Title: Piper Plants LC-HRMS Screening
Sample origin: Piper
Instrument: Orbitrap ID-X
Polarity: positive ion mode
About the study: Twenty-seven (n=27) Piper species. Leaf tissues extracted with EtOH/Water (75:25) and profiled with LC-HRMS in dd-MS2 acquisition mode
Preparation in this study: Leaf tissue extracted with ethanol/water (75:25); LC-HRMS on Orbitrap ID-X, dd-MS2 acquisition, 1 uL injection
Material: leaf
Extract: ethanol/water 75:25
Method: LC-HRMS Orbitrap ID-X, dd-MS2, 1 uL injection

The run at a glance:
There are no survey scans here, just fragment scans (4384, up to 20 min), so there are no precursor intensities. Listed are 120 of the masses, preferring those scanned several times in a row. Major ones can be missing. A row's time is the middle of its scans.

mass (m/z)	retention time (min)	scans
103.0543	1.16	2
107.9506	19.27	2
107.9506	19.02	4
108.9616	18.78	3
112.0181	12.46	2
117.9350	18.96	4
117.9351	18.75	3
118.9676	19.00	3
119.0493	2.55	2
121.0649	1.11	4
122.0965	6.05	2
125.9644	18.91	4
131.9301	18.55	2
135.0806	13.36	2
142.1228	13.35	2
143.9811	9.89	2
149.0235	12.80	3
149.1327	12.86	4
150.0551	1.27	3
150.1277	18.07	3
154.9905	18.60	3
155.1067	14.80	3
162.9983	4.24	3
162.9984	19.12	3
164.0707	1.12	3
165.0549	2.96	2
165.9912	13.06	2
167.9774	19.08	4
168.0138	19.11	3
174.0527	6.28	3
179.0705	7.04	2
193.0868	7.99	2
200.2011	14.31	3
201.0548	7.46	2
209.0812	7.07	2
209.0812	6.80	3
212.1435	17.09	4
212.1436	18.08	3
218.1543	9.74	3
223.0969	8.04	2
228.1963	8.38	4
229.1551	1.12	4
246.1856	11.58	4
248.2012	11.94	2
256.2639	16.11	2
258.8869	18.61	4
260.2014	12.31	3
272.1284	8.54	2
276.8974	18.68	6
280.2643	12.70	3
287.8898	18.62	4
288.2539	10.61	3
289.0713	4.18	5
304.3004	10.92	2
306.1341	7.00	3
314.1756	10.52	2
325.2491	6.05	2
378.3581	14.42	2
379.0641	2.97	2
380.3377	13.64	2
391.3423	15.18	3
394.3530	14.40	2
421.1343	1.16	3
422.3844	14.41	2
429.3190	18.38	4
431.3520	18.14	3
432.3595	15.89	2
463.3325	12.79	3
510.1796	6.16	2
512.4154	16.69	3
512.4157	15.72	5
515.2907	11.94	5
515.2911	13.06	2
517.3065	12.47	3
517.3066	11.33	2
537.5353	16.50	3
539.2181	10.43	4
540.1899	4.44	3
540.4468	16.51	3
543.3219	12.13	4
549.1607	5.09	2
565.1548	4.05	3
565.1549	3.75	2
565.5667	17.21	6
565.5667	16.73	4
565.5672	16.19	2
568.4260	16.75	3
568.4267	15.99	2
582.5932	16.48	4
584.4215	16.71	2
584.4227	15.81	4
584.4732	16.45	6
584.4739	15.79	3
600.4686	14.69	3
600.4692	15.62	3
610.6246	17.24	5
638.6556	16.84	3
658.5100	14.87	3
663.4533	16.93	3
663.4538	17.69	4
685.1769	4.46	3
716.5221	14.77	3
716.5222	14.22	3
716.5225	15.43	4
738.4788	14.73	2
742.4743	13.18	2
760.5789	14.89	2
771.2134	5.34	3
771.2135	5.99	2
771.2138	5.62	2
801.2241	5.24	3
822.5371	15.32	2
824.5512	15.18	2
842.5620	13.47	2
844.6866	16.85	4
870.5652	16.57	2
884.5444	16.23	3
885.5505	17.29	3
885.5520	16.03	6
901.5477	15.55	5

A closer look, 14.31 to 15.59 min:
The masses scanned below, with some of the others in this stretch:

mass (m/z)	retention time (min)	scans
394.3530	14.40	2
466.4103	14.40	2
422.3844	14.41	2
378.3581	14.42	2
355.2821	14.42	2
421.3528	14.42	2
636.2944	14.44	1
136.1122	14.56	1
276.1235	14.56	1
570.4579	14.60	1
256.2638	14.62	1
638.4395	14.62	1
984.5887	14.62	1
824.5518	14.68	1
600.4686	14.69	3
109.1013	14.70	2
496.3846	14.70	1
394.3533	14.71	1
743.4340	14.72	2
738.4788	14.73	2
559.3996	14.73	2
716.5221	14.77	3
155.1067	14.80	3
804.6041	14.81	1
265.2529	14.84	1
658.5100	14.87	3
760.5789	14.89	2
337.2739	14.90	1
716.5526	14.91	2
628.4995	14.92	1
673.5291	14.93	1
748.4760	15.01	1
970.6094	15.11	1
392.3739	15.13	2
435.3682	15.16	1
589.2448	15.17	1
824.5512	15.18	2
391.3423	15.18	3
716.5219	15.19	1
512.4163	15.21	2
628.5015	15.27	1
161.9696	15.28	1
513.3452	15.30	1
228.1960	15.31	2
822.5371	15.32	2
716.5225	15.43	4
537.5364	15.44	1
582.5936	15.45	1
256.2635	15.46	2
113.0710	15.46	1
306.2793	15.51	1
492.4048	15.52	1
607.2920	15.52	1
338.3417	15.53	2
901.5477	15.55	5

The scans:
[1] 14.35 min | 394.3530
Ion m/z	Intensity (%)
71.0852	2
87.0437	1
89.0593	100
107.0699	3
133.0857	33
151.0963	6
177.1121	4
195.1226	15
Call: C21H48NO5+; most likely C21H44O5 as [M+NH4]+. No structure assigned. Likely class: Organooxygen compounds.
Chance of each structure for C21H44O5 [M+NH4]+: 13% 2-[2-[2-(2-tridecoxyethoxy)ethoxy]ethoxy]ethanol, CCCCCCCCCCCCCOCCOCCOCCOCCO; 6% 2-[2-[2-(2-tridecan-7-yloxyethoxy)ethoxy]ethoxy]ethanol, CCCCCCC(CCCCCC)OCCOCCOCCOCCO; 4% CCCCCCCCCCCC(C)OCCOCCOCCOCCO (in silico); 77% other
Fragment ions: 195.1226 C8H19O5+; 151.0963 C6H15O4+

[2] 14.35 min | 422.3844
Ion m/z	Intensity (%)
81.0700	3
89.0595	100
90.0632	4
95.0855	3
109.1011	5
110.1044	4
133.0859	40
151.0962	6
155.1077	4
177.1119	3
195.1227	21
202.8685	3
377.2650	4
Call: C23H52NO5+; most likely C23H48O5 as [M+NH4]+. No structure assigned. Likely class: Organooxygen compounds.
Chance of each structure for C23H48O5 [M+NH4]+: 52% 2-[2-[2-(2-pentadecoxyethoxy)ethoxy]ethoxy]ethanol, CCCCCCCCCCCCCCCOCCOCCOCCOCCO; 48% other
Fragment ions: 195.1227 C8H19O5+; 151.0962 C6H15O4+; 109.1011 C8H13+

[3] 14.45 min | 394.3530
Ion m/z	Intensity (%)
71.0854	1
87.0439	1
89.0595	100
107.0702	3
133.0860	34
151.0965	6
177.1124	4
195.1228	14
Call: C21H48NO5+; most likely C21H44O5 as [M+NH4]+. No structure assigned. Likely class: Organooxygen compounds.
Chance of each structure for C21H44O5 [M+NH4]+: 13% 2-[2-[2-(2-tridecoxyethoxy)ethoxy]ethoxy]ethanol, CCCCCCCCCCCCCOCCOCCOCCOCCO; 6% 2-[2-[2-(2-tridecan-7-yloxyethoxy)ethoxy]ethoxy]ethanol, CCCCCCC(CCCCCC)OCCOCCOCCOCCO; 4% CCCCCCCCCCCC(C)OCCOCCOCCOCCO (in silico); 77% other
Fragment ions: 195.1228 C8H19O5+; 151.0965 C6H15O4+

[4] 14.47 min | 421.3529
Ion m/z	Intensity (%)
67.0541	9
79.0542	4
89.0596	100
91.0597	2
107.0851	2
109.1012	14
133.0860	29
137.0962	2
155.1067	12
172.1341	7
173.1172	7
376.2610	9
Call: C23H49O6+; most likely C23H48O6 as [M+H]+. No structure assigned.
Chance of each structure for C23H48O6 [M+H]+: 24% 2-[2-[2-[2-(2-tridecoxyethoxy)ethoxy]ethoxy]ethoxy]ethanol, CCCCCCCCCCCCCOCCOCCOCCOCCOCCO; 76% other
Fragment ions: 173.1172 C9H17O3+; 155.1067 C9H15O2+; 109.1012 C8H13+; 67.0541 C5H7+

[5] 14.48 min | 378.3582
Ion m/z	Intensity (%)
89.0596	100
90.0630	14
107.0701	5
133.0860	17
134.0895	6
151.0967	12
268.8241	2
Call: C21H48NO4+; most likely C21H44O4 as [M+NH4]+. No structure assigned. Likely class: Organooxygen compounds.
Chance of each structure for C21H44O4 [M+NH4]+: 48% 2-[2-(2-pentadecoxyethoxy)ethoxy]ethanol, CCCCCCCCCCCCCCCOCCOCCOCCO; 52% other
Fragment ions: 151.0967 C6H15O4+; 107.0701 C4H11O3+

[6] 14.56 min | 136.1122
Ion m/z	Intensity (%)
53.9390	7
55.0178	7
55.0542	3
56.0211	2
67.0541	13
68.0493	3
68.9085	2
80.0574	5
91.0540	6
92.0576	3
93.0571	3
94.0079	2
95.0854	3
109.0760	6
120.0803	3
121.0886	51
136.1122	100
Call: Composition C9H14N+; not identified further.
Fragment ions: 136.1122 precursor; 121.0886 C8H11N+•; 120.0803 C8H10N+ (CH4 lost); 95.0854 C7H11+ (C2H3N lost); 91.0540 C7H7+ (C2H7N lost); 68.0493 C4H6N+ (C5H8 lost); 67.0541 C5H7+ (C4H7N lost); 55.0542 C4H7+ (C5H7N lost)

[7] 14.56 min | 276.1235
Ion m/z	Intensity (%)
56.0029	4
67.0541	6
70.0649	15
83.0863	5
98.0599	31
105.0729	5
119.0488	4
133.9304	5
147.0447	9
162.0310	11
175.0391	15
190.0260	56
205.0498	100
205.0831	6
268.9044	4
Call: C15H18NO4+; most likely C15H17NO4 as [M+H]+. No structure assigned.
Chance of each structure for C15H17NO4 [M+H]+: 49% COc1cc2c(cc1C=CC(=O)N1CCCC1)OCO2; 5% COc1cc(C=CC(=O)N2CCCC2)cc2c1OCO2; 46% other
Fragment ions: 205.0498 C11H9O4+ (C4H9N lost); 190.0260 C10H6O4+•; 175.0391 C10H7O3+; 162.0310 C9H6O3+•; 147.0447 C9H7O2+; 98.0599 C5H8NO+; 83.0863 C6H11+; 70.0649 C4H8N+; 67.0541 C5H7+

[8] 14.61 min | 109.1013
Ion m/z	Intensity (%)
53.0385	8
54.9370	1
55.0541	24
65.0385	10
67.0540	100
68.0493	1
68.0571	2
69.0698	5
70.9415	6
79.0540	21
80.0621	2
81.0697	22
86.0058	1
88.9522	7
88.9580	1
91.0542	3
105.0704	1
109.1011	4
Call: Composition C8H13+; not identified further.
Fragment ions: 109.1011 precursor; 81.0697 C6H9+ (C2H4 lost); 79.0540 C6H7+ (C2H6 lost); 69.0698 C5H9+ (C3H4 lost); 67.0540 C5H7+ (C3H6 lost); 65.0385 C5H5+ (C3H8 lost); 55.0541 C4H7+ (C4H6 lost); 53.0385 C4H5+ (C4H8 lost)

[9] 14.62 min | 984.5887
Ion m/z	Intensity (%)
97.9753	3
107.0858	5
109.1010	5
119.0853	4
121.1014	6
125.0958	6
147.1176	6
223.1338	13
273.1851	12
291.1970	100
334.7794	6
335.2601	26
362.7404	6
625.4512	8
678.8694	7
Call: By mass alone: 125.0958 C8H13O+, 121.1014 C9H13+, 107.0858 C8H11+. No confident formula. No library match.

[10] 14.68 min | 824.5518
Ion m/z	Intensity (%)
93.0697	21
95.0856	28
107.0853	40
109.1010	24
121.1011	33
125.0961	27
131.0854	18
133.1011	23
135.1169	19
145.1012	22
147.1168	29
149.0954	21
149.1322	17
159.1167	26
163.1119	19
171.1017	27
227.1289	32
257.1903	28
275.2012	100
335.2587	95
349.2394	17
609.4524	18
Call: By mass alone: 171.1017 C9H15O3+, 163.1119 C11H15O+, 159.1167 C12H15+, 149.1322 C11H17+, 147.1168 C11H15+, 145.1012 C11H13+, 135.1169 C10H15+, 133.1011 C10H13+, 131.0854 C10H11+, 125.0961 C8H13O+, 121.1011 C9H13+, 109.1010 C8H13+, 107.0853 C8H11+, 95.0856 C7H11+, 93.0697 C7H9+. No confident formula. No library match.

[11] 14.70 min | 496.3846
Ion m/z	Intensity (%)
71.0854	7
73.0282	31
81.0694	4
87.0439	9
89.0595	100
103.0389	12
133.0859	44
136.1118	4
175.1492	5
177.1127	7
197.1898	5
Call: C25H54NO8+; most likely C25H50O8 as [M+NH4]+. No structure assigned. Likely class: Carboxylic acids and derivatives. A better scan would help confirm this.
Fragment ions: 197.1898 C13H25O+; 177.1127 C8H17O4+; 133.0859 C6H13O3+; 103.0389 C4H7O3+; 89.0595 C4H9O2+; 87.0439 C4H7O2+; 73.0282 C3H5O2+; 71.0854 C5H11+

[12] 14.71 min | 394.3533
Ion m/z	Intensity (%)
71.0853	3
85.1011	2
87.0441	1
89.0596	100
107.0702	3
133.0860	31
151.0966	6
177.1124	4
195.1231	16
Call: C21H48NO5+; most likely C21H44O5 as [M+NH4]+. No structure assigned. Likely class: Organooxygen compounds.
Chance of each structure for C21H44O5 [M+NH4]+: 13% 2-[2-[2-(2-tridecoxyethoxy)ethoxy]ethoxy]ethanol, CCCCCCCCCCCCCOCCOCCOCCOCCO; 6% 2-[2-[2-(2-tridecan-7-yloxyethoxy)ethoxy]ethoxy]ethanol, CCCCCCC(CCCCCC)OCCOCCOCCOCCO; 4% CCCCCCCCCCCC(C)OCCOCCOCCOCCO (in silico); 77% other
Fragment ions: 195.1231 C8H19O5+; 151.0966 C6H15O4+

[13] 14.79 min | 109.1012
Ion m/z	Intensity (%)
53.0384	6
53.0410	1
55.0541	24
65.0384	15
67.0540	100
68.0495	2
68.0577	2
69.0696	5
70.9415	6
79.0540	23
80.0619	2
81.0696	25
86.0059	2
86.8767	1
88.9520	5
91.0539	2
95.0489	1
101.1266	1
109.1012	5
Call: Composition C8H13+; not identified further. Possibly formed in the source.
Fragment ions: 109.1012 precursor; 81.0696 C6H9+ (C2H4 lost); 79.0540 C6H7+ (C2H6 lost); 69.0696 C5H9+ (C3H4 lost); 67.0540 C5H7+ (C3H6 lost); 65.0384 C5H5+ (C3H8 lost); 55.0541 C4H7+ (C4H6 lost); 53.0384 C4H5+ (C4H8 lost)

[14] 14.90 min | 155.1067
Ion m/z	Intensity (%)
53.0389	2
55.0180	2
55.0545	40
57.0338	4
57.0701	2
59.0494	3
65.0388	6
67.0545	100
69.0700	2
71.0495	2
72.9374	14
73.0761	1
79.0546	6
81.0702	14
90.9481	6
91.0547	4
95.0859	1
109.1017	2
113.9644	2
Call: Composition C9H15O2+; not identified further.
Fragment ions: 91.0547 C7H7+; 81.0702 C6H9+ (C3H6O2 lost); 79.0546 C6H7+ (C3H8O2 lost); 67.0545 C5H7+ (C4H8O2 lost); 65.0388 C5H5+ (C4H10O2 lost); 55.0545 C4H7+

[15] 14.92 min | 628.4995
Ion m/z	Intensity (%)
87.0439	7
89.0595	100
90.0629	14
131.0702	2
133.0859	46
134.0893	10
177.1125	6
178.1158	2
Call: C32H70NO10+; most likely C32H66O10 as [M+NH4]+. No structure assigned. Likely class: Organooxygen compounds.
Chance of each structure for C32H66O10 [M+NH4]+: 29% CCCCCCCCCCCCCCOCCOCCOCCOCCOCCOCCOCCOCCOCCO; 4% CCCCCCCCCCCCC(C)OCCOCCOCCOCCOCCOCCOCCOCCOCCO (in silico); 67% other
Fragment ions: 177.1125 C8H17O4+; 133.0859 C6H13O3+; 89.0595 C4H9O2+; 87.0439 C4H7O2+

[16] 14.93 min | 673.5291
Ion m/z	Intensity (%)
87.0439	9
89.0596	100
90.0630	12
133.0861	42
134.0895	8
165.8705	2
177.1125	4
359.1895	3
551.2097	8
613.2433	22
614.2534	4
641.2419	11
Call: Tentative composition C37H74N2O6P+. This spectrum alone may not be enough to confirm it.
Fragment ions: 87.0439 C4H7O2+

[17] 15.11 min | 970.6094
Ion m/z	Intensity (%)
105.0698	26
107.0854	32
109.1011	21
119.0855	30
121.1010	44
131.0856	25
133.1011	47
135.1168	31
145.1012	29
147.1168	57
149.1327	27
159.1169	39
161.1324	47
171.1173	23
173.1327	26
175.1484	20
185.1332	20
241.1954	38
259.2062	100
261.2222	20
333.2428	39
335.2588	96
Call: By mass alone: 173.1327 C13H17+, 171.1173 C13H15+, 161.1324 C12H17+, 159.1169 C12H15+, 149.1327 C11H17+, 147.1168 C11H15+, 145.1012 C11H13+, 135.1168 C10H15+, 133.1011 C10H13+, 131.0856 C10H11+, 121.1010 C9H13+, 119.0855 C9H11+, 109.1011 C8H13+, 107.0854 C8H11+, 105.0698 C8H9+. No confident formula. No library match.

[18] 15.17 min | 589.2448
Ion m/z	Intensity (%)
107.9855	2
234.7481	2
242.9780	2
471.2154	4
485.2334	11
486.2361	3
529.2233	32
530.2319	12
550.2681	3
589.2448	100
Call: Tentative composition C35H33N4O5+.
Chance of each structure for C35H32N4O5 [M+H]+: 26% C=CC1=C(C)c2cc3[nH]c(c(C=CC(=O)O)c3C)c3c4nc(cc5[nH]c(cc1n2)c(C)c5CC)C(C)=C4C(=O)C3C(=O)OC; 74% other
Fragment ions: 589.2448 precursor; 529.2233 C33H29N4O3+ (C2H4O2 lost)

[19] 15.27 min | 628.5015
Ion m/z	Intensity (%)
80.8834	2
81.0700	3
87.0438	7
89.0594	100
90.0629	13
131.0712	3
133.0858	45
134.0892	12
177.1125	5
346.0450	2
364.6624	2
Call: C32H70NO10+; most likely C32H66O10 as [M+NH4]+. No structure assigned. Likely class: Organooxygen compounds.
Chance of each structure for C32H66O10 [M+NH4]+: 29% CCCCCCCCCCCCCCOCCOCCOCCOCCOCCOCCOCCOCCOCCO; 4% CCCCCCCCCCCCC(C)OCCOCCOCCOCCOCCOCCOCCOCCOCCO (in silico); 67% other
Fragment ions: 177.1125 C8H17O4+; 133.0858 C6H13O3+; 89.0594 C4H9O2+; 87.0438 C4H7O2+

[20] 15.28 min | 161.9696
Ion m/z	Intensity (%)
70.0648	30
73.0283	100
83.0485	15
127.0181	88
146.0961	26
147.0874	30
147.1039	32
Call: No confident formula. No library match.

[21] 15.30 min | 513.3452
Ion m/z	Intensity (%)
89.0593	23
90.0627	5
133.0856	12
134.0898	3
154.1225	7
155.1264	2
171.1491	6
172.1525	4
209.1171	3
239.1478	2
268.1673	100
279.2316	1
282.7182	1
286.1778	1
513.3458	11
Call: By mass alone: 171.1491 C9H19N2O+, 154.1225 C9H16NO+, 133.0856 C6H13O3+, 89.0593 C4H9O2+. Commonly read as 89.0593 (polyethylene glycol unit), though other structures fit. No confident formula. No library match.

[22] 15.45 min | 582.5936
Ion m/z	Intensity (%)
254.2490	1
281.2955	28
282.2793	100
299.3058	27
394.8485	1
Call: Tentative composition C36H76N3O2+.
Chance of each structure for C36H72N2O2 [M+NH4]+: 43% N-[2-(hexadecanoylamino)ethyl]octadecanamide, CCCCCCCCCCCCCCCCCC(=O)NCCNC(=O)CCCCCCCCCCCCCCC; 57% other
Fragment ions: 299.3058 C18H39N2O+; 282.2793 C18H36NO+; 281.2955 C18H37N2+

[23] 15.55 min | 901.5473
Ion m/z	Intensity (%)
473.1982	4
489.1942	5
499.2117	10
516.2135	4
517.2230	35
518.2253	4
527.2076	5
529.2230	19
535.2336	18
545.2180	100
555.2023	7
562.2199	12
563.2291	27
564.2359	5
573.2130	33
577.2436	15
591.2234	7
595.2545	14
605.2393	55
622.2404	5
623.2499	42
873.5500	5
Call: C55H73N4O7+; most likely C55H72N4O7 as [M+H]+. No structure assigned. Likely class: Tetrapyrroles and derivatives.
Fragment ions: 873.5500 C54H73N4O6+ (CO lost); 623.2499 C35H35N4O7+; 605.2393 C35H33N4O6+; 595.2545 C34H35N4O6+; 591.2234 C34H31N4O6+; 577.2436 C34H33N4O5+; 573.2130 C34H29N4O5+; 563.2291 C33H31N4O5+; 545.2180 C33H29N4O4+; 535.2336 C32H31N4O4+; 489.1942 C35H25N2O+

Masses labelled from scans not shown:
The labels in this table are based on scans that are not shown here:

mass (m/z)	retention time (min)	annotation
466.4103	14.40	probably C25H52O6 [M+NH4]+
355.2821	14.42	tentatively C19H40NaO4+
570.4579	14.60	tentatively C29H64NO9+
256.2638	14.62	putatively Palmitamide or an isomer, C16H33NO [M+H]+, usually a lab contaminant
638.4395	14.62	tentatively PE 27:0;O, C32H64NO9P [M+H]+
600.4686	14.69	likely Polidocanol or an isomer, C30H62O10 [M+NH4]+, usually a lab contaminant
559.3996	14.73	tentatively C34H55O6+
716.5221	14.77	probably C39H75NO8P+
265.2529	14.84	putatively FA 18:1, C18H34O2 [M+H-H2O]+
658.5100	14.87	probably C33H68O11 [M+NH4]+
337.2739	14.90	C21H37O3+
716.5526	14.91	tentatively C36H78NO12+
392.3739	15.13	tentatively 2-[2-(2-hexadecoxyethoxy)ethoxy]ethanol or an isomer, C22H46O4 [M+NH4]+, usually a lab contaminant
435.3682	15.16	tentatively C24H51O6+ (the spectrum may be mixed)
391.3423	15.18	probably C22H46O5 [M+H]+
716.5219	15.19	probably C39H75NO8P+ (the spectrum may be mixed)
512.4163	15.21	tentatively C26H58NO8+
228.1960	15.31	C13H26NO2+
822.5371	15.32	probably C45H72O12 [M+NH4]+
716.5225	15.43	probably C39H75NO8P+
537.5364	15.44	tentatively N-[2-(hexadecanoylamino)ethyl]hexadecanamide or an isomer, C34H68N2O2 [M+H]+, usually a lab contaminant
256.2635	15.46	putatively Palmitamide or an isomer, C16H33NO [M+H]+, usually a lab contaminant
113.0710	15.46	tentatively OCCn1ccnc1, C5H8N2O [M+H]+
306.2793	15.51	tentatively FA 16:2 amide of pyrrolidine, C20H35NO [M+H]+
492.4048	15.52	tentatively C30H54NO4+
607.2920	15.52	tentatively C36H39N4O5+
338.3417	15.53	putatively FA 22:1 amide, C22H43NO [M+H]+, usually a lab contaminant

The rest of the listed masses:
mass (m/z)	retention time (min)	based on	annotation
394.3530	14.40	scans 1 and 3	probably C21H44O5 [M+NH4]+
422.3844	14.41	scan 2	probably C23H48O5 [M+NH4]+
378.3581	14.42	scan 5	probably C21H44O4 [M+NH4]+
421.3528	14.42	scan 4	probably C23H48O6 [M+H]+
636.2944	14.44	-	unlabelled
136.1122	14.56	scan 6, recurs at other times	C9H14N+ (perhaps background, or a peak's tail)
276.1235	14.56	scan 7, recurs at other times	probably C15H17NO4 [M+H]+ (perhaps background, or a peak's tail)
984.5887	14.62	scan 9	unlabelled
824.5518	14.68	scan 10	unlabelled
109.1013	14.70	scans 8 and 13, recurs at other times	C8H13+ (perhaps background, or a peak's tail)
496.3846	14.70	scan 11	probably C25H50O8 [M+NH4]+
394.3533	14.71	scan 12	probably C21H44O5 [M+NH4]+
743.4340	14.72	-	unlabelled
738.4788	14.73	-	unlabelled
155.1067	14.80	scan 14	C9H15O2+
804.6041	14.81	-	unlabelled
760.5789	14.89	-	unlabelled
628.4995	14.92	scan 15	probably C32H66O10 [M+NH4]+
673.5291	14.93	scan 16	tentatively C37H74N2O6P+
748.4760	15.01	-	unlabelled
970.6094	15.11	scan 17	unlabelled
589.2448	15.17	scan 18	tentatively C35H33N4O5+
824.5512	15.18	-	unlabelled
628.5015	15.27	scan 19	probably C32H66O10 [M+NH4]+
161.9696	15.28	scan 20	unlabelled
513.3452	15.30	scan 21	unlabelled
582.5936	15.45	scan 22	tentatively C36H76N3O2+
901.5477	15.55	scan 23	probably C55H72N4O7 [M+H]+